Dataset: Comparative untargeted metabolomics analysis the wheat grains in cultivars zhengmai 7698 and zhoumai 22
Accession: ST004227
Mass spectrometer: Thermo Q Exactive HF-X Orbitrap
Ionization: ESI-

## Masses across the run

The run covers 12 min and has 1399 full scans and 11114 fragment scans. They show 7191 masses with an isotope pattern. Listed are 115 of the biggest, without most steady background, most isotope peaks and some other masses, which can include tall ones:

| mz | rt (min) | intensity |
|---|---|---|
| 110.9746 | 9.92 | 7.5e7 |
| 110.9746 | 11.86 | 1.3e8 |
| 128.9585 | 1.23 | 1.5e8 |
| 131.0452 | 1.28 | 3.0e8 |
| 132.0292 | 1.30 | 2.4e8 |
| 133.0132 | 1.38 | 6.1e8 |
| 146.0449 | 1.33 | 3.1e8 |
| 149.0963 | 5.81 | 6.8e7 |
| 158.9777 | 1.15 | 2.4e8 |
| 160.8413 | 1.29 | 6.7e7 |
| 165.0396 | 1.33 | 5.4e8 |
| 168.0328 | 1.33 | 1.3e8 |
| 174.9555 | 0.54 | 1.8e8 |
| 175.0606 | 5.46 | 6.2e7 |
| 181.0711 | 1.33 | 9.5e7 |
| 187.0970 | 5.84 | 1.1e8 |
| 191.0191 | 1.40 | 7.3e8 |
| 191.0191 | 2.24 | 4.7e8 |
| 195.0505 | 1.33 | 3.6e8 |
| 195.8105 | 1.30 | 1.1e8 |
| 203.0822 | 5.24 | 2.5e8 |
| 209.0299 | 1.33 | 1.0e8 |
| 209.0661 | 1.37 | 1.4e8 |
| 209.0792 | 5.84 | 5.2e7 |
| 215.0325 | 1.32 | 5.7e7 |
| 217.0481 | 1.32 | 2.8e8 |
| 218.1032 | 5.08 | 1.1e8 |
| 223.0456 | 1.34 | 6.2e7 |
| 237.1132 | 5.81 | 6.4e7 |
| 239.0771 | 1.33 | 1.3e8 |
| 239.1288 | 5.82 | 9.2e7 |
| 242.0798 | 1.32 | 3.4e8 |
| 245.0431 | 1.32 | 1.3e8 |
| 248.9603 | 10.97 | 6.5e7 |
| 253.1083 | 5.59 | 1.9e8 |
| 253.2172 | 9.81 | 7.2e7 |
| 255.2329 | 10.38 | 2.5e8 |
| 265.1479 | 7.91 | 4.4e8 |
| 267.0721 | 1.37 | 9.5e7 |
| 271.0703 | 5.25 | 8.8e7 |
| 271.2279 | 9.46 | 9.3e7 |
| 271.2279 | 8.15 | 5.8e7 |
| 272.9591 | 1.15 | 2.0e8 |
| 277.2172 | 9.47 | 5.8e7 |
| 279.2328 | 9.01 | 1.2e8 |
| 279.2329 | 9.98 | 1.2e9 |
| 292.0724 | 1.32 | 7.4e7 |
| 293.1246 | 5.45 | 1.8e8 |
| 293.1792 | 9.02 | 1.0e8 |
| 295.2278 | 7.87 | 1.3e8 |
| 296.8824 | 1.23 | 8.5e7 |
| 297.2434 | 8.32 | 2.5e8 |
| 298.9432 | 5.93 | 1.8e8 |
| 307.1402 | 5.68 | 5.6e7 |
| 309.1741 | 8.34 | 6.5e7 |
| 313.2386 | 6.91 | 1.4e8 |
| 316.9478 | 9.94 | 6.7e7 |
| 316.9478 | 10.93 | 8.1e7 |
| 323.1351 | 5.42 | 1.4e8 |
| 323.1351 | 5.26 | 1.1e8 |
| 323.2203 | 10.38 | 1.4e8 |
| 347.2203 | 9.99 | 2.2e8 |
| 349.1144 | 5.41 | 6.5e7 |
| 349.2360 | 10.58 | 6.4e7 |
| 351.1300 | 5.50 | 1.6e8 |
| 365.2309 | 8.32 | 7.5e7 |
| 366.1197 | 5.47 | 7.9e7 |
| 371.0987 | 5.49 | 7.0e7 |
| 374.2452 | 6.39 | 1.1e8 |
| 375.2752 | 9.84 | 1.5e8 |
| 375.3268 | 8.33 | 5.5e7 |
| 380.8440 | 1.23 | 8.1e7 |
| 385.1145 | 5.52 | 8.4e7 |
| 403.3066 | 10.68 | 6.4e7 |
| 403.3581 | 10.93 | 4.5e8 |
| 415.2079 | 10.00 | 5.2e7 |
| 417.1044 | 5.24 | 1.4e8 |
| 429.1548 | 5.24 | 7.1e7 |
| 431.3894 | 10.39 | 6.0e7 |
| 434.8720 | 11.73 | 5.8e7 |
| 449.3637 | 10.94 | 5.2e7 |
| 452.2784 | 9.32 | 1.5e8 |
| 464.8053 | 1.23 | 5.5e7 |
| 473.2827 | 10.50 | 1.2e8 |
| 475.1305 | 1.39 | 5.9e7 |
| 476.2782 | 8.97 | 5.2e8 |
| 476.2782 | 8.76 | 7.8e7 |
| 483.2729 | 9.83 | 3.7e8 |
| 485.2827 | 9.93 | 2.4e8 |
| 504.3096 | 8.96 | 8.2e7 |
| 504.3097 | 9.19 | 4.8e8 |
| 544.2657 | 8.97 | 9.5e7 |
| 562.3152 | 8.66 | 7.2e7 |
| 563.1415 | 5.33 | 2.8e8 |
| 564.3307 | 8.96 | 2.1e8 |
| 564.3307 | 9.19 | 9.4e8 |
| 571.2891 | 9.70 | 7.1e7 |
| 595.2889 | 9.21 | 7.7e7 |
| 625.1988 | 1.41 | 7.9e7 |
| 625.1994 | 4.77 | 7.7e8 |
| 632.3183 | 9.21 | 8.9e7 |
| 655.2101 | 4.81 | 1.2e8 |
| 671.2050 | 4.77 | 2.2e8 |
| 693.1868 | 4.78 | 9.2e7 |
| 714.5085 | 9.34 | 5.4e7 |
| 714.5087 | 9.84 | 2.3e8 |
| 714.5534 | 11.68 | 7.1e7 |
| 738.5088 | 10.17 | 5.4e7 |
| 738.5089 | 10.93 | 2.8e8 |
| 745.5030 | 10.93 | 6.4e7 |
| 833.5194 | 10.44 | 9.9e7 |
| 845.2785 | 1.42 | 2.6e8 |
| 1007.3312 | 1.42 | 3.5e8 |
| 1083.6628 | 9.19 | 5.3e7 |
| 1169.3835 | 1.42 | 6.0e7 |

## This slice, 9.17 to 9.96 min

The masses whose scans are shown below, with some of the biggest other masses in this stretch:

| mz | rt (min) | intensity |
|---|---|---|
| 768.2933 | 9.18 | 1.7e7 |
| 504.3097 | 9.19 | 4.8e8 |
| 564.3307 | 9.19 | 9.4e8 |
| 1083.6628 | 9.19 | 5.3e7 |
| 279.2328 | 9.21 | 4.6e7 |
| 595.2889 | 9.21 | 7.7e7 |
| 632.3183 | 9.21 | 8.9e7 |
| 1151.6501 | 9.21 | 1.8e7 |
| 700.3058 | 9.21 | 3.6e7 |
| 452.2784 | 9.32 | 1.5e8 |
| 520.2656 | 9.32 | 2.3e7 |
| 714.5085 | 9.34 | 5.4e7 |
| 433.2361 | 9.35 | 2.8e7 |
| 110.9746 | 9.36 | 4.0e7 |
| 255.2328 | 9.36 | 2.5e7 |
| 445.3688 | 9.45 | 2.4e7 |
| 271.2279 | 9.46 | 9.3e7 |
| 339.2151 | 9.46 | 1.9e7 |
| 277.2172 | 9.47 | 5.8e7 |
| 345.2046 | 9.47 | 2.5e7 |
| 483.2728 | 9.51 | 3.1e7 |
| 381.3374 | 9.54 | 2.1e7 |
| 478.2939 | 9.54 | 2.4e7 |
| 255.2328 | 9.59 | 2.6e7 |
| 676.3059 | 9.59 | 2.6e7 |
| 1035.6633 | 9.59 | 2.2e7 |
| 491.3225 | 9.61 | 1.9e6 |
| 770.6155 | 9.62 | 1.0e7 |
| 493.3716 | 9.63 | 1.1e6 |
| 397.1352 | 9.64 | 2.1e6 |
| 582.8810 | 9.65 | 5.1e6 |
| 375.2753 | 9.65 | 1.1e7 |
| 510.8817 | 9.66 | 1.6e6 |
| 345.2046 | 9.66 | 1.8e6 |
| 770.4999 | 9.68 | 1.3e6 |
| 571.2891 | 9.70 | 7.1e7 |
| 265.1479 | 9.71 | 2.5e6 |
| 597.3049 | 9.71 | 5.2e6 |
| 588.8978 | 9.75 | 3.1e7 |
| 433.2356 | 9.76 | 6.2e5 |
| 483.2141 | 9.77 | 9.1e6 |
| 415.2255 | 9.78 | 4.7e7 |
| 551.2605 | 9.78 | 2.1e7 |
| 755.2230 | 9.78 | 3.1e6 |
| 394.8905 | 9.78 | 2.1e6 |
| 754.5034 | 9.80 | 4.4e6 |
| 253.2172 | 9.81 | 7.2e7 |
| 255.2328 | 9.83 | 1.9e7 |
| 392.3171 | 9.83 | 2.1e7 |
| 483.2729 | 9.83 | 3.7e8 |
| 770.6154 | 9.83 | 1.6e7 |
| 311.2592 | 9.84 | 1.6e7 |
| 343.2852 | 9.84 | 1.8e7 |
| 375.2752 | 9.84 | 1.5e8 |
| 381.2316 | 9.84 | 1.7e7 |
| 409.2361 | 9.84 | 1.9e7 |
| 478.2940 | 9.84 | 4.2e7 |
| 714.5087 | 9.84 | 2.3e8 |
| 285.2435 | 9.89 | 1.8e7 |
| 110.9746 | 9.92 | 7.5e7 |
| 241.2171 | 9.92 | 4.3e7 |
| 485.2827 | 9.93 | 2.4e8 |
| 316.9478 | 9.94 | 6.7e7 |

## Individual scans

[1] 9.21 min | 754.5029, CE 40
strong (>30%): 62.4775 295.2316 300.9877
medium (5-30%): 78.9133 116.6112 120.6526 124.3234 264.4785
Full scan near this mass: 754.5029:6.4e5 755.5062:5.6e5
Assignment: Best ion formula, uncertain: C41H73NO9P-.

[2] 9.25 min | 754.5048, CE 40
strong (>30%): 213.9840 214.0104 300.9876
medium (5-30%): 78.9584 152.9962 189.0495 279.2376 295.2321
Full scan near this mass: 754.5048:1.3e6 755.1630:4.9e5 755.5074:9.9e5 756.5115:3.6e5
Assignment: Best ion formula, uncertain: C41H73NO9P-. This scan alone may not settle the call.

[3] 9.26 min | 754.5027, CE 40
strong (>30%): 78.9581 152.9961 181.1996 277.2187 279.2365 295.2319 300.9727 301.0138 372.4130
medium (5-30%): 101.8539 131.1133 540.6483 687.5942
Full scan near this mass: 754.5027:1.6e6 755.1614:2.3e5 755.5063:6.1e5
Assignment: Best ion formula, uncertain: C41H73NO9P-. This scan alone may not settle the call.

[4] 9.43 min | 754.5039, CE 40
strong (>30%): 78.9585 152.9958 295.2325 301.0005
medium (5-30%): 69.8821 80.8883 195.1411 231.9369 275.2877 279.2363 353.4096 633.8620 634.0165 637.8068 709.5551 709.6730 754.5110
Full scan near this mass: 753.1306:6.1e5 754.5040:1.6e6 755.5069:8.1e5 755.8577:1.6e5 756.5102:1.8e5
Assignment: Best ion formula, uncertain: C41H73NO9P-.

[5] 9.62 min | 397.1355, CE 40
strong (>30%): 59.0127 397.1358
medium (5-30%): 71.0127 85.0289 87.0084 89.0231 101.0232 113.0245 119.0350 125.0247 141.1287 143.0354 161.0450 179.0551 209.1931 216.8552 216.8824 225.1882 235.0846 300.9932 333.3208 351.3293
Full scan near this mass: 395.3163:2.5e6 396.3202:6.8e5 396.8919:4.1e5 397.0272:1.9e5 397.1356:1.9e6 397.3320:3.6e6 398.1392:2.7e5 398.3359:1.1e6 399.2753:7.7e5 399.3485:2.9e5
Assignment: Likely formula C15H26O12 ([M-H]-, ion C15H25O12-). Confidence 0.92.

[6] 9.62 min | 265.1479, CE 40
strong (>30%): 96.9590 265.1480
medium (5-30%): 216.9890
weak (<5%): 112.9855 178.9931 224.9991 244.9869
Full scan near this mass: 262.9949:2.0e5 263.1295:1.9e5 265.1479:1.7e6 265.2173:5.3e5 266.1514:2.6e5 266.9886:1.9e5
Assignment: Ranked ion formulas (unconfirmed): C12H25O4S- 0.19.

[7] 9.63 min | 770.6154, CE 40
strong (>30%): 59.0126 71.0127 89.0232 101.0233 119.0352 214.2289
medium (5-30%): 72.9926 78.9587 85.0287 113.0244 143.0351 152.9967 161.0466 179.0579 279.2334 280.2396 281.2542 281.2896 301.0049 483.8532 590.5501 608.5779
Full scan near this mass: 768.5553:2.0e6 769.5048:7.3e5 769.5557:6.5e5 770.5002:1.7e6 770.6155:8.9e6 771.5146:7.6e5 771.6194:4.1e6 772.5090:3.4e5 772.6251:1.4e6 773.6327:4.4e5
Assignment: Probably HexCer 38:1;O3, C44H85NO9, as [M-H]-. Confidence 0.85.

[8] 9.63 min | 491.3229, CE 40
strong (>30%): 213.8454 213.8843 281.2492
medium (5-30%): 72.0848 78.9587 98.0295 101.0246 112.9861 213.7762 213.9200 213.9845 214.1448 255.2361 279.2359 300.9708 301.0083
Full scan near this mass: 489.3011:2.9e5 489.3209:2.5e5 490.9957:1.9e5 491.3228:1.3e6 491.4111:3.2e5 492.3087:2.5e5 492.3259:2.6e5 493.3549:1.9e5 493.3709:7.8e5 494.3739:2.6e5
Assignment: Composition C25H47O9-; not identified further. This scan alone may not settle the call.

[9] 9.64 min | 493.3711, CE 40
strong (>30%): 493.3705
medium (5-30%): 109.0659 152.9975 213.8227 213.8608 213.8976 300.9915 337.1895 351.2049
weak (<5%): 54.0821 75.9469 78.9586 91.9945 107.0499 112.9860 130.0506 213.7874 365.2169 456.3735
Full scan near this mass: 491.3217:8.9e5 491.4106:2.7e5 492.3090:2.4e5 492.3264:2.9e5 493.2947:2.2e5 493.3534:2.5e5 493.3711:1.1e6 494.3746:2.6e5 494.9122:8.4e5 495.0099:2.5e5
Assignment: Unknown.

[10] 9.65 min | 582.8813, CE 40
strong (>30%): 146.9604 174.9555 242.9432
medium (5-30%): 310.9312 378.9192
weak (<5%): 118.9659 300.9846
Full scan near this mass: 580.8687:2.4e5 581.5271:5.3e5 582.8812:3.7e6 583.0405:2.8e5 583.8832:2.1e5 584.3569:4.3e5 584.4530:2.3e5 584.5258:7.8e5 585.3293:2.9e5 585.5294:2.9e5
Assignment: Likely inorganic or metal-containing ion. Confidence 0.80.

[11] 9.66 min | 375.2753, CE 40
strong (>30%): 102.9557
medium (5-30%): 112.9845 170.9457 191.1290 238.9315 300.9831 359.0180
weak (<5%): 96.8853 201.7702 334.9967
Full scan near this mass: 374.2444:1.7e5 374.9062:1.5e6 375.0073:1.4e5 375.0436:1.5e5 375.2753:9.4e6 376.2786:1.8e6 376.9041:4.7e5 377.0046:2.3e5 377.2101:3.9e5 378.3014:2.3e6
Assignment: Best ion formula, uncertain: C20H39O6-. This scan alone may not settle the call. Much of the strong signal is not assigned to this ion.

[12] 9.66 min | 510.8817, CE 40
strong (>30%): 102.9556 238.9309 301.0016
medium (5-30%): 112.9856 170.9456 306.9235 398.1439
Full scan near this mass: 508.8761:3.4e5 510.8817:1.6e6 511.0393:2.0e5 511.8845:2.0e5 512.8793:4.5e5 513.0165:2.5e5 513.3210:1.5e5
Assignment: Likely inorganic or metal-containing ion. Confidence 0.80.

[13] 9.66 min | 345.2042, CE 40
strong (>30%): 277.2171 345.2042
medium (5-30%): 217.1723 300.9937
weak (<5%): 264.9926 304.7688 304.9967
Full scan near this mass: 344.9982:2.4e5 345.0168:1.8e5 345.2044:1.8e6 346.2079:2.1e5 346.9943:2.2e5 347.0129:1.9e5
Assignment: Best ion formula, uncertain: C19H30NaO4-. Another ion of the same compound would help confirm this.

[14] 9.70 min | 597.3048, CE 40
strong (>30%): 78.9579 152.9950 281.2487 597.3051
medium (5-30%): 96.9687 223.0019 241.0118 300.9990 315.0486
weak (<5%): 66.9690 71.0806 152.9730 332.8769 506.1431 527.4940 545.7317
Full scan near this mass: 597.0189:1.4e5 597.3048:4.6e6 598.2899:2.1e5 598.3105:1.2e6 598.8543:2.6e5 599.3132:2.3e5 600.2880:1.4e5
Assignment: Assigned product ions: 152.9950 C3H6O5P-, 96.9687 H2O4P-, 78.9579 O3P-. Level 3: LPI 18:1 | C27H51O12P | [M-H]-.

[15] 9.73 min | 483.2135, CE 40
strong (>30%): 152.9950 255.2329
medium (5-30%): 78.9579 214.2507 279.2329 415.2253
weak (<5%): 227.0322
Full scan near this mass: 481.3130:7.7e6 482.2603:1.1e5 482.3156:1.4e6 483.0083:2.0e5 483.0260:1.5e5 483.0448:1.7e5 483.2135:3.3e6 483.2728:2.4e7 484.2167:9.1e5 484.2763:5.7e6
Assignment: Best ion formula, uncertain: C22H37NaO8P-. Another ion of the same compound would help confirm this. The spectrum may be mixed.

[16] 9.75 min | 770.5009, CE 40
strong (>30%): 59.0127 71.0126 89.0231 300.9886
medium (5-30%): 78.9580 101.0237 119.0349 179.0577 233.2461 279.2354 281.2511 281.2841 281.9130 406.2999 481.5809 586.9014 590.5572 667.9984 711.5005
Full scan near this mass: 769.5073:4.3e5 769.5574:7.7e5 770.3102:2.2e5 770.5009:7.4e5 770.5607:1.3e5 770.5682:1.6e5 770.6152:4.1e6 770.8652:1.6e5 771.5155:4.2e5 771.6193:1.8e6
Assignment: Unknown. The spectrum may be mixed.

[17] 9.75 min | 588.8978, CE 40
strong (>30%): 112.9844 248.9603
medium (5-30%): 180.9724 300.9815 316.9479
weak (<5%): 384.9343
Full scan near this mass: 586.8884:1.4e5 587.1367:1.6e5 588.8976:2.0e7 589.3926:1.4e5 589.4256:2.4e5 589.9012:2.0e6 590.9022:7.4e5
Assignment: Likely inorganic or metal-containing ion. Confidence 0.80.

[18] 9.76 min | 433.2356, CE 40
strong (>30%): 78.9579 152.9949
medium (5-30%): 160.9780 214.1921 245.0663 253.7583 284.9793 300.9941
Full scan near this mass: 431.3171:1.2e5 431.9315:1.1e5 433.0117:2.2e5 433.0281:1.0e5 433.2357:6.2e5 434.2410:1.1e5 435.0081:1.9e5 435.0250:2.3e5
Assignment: Peaks explained: 152.9949 C3H6O5P-, 78.9579 O3P-. Probably LPA 18:2, C21H39O7P, as [M-H]-. Confidence 0.84.

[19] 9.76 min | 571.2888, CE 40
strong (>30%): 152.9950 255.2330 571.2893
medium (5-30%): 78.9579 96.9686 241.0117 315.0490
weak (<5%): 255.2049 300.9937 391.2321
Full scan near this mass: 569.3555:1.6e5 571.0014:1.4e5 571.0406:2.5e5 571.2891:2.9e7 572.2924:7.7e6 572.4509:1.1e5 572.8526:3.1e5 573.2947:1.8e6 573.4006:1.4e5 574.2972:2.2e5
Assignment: Peaks explained: 152.9950 C3H6O5P-, 78.9579 O3P-. Level 3: LPI 16:0 | C25H49O12P | [M-H]-.

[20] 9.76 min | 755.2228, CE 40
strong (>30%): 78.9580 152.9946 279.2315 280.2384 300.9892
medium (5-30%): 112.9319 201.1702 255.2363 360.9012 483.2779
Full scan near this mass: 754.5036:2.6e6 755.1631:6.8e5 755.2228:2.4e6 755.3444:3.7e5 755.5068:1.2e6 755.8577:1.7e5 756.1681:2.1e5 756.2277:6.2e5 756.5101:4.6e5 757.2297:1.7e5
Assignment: Ranked ion formulas (unconfirmed): C24H44N4O21P- 0.19. The spectrum may be mixed.

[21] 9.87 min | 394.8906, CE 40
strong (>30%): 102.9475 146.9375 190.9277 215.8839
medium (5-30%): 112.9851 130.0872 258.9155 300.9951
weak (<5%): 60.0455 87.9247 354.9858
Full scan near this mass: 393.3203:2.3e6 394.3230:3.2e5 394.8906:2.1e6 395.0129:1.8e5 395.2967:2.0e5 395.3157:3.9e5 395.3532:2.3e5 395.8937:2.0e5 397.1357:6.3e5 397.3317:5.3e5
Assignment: Likely inorganic or metal-containing ion. Confidence 0.80.

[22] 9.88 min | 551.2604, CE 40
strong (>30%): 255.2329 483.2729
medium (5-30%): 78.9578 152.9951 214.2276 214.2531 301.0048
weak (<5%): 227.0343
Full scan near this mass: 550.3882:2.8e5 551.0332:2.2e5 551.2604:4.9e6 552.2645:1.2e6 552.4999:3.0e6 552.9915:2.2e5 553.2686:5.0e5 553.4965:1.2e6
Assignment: Best ion formula, uncertain: C23H45NaO11P-. Another ion of the same compound would help confirm this.

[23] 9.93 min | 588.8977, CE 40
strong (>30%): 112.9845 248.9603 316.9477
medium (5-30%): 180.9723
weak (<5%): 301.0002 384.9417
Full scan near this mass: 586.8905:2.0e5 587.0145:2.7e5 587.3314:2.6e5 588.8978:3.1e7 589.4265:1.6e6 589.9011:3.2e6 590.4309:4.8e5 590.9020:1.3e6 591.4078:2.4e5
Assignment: Likely inorganic or metal-containing ion. Confidence 0.80.

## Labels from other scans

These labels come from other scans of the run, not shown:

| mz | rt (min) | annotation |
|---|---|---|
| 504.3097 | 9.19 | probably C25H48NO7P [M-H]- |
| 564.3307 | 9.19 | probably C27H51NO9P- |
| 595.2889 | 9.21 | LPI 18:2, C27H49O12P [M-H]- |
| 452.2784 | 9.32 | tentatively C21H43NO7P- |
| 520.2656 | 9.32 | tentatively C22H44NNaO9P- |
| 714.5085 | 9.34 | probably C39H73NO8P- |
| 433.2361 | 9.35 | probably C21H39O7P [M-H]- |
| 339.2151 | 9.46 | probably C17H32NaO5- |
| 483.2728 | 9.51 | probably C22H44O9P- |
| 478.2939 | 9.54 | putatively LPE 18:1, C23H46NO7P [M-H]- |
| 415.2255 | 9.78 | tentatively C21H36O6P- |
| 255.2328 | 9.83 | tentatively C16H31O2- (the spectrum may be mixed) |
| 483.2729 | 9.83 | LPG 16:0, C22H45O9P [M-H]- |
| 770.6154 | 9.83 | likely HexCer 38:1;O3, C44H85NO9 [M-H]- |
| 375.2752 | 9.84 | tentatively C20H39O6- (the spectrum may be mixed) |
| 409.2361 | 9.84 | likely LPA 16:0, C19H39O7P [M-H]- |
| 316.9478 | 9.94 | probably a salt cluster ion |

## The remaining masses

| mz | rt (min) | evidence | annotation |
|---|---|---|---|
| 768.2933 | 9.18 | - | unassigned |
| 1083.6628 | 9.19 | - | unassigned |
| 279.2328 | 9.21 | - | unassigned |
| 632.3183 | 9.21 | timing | probably [M-H+HCOONa]- of the molecule that gives 564.3307 (C27H52NO9P) |
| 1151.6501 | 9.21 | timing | probably [2M+Na-2H]- of the molecule that gives 564.3307 (C27H52NO9P) |
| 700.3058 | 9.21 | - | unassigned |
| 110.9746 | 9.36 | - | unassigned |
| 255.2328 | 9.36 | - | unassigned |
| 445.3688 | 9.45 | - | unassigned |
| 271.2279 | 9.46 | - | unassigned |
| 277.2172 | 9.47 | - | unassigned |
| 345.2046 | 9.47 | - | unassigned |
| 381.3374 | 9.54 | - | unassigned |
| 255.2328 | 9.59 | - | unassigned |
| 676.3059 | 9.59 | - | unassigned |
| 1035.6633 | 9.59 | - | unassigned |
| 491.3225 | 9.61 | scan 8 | probably C25H47O9- |
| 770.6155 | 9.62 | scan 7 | likely HexCer 38:1;O3, C44H85NO9 [M-H]- |
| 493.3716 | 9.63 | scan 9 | unassigned |
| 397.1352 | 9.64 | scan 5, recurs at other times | probably C15H26O12 [M-H]- (perhaps background, or a peak's tail) |
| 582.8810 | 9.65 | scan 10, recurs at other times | probably an inorganic or metal-containing ion (perhaps background, or a peak's tail) |
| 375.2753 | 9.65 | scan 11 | tentatively C20H39O6- (the spectrum may be mixed) |
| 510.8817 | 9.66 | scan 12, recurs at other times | probably an inorganic or metal-containing ion (perhaps background, or a peak's tail) |
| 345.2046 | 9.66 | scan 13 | tentatively C19H30NaO4- |
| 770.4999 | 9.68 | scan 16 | unassigned |
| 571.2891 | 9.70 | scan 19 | LPI 16:0, C25H49O12P [M-H]- |
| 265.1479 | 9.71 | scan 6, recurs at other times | unassigned (perhaps background, or a peak's tail) |
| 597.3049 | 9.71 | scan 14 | LPI 18:1, C27H51O12P [M-H]- |
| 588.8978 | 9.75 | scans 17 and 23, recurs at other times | probably an inorganic or metal-containing ion (perhaps background, or a peak's tail) |
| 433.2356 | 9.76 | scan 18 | likely LPA 18:2, C21H39O7P [M-H]- |
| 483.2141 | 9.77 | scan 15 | tentatively C22H37NaO8P- (the spectrum may be mixed) |
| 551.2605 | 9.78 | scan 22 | tentatively C23H45NaO11P- |
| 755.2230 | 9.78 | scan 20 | unassigned |
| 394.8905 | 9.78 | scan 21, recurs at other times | probably an inorganic or metal-containing ion (perhaps background, or a peak's tail) |
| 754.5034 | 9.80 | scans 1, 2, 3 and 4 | tentatively C41H73NO9P- |
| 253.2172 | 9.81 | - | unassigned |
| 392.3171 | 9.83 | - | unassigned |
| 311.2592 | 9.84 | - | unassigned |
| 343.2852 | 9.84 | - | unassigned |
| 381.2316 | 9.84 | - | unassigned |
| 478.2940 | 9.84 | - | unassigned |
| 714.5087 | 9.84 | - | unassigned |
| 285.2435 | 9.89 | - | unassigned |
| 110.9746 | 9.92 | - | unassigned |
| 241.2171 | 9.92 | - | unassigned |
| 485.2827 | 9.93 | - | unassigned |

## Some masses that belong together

- At 9.19 min, 3 masses probably come from one molecule, C27H52NO9P: 564.3307 [M-H]-, 632.3183 [M-H+HCOONa]- and 1151.6501 [2M+Na-2H]-.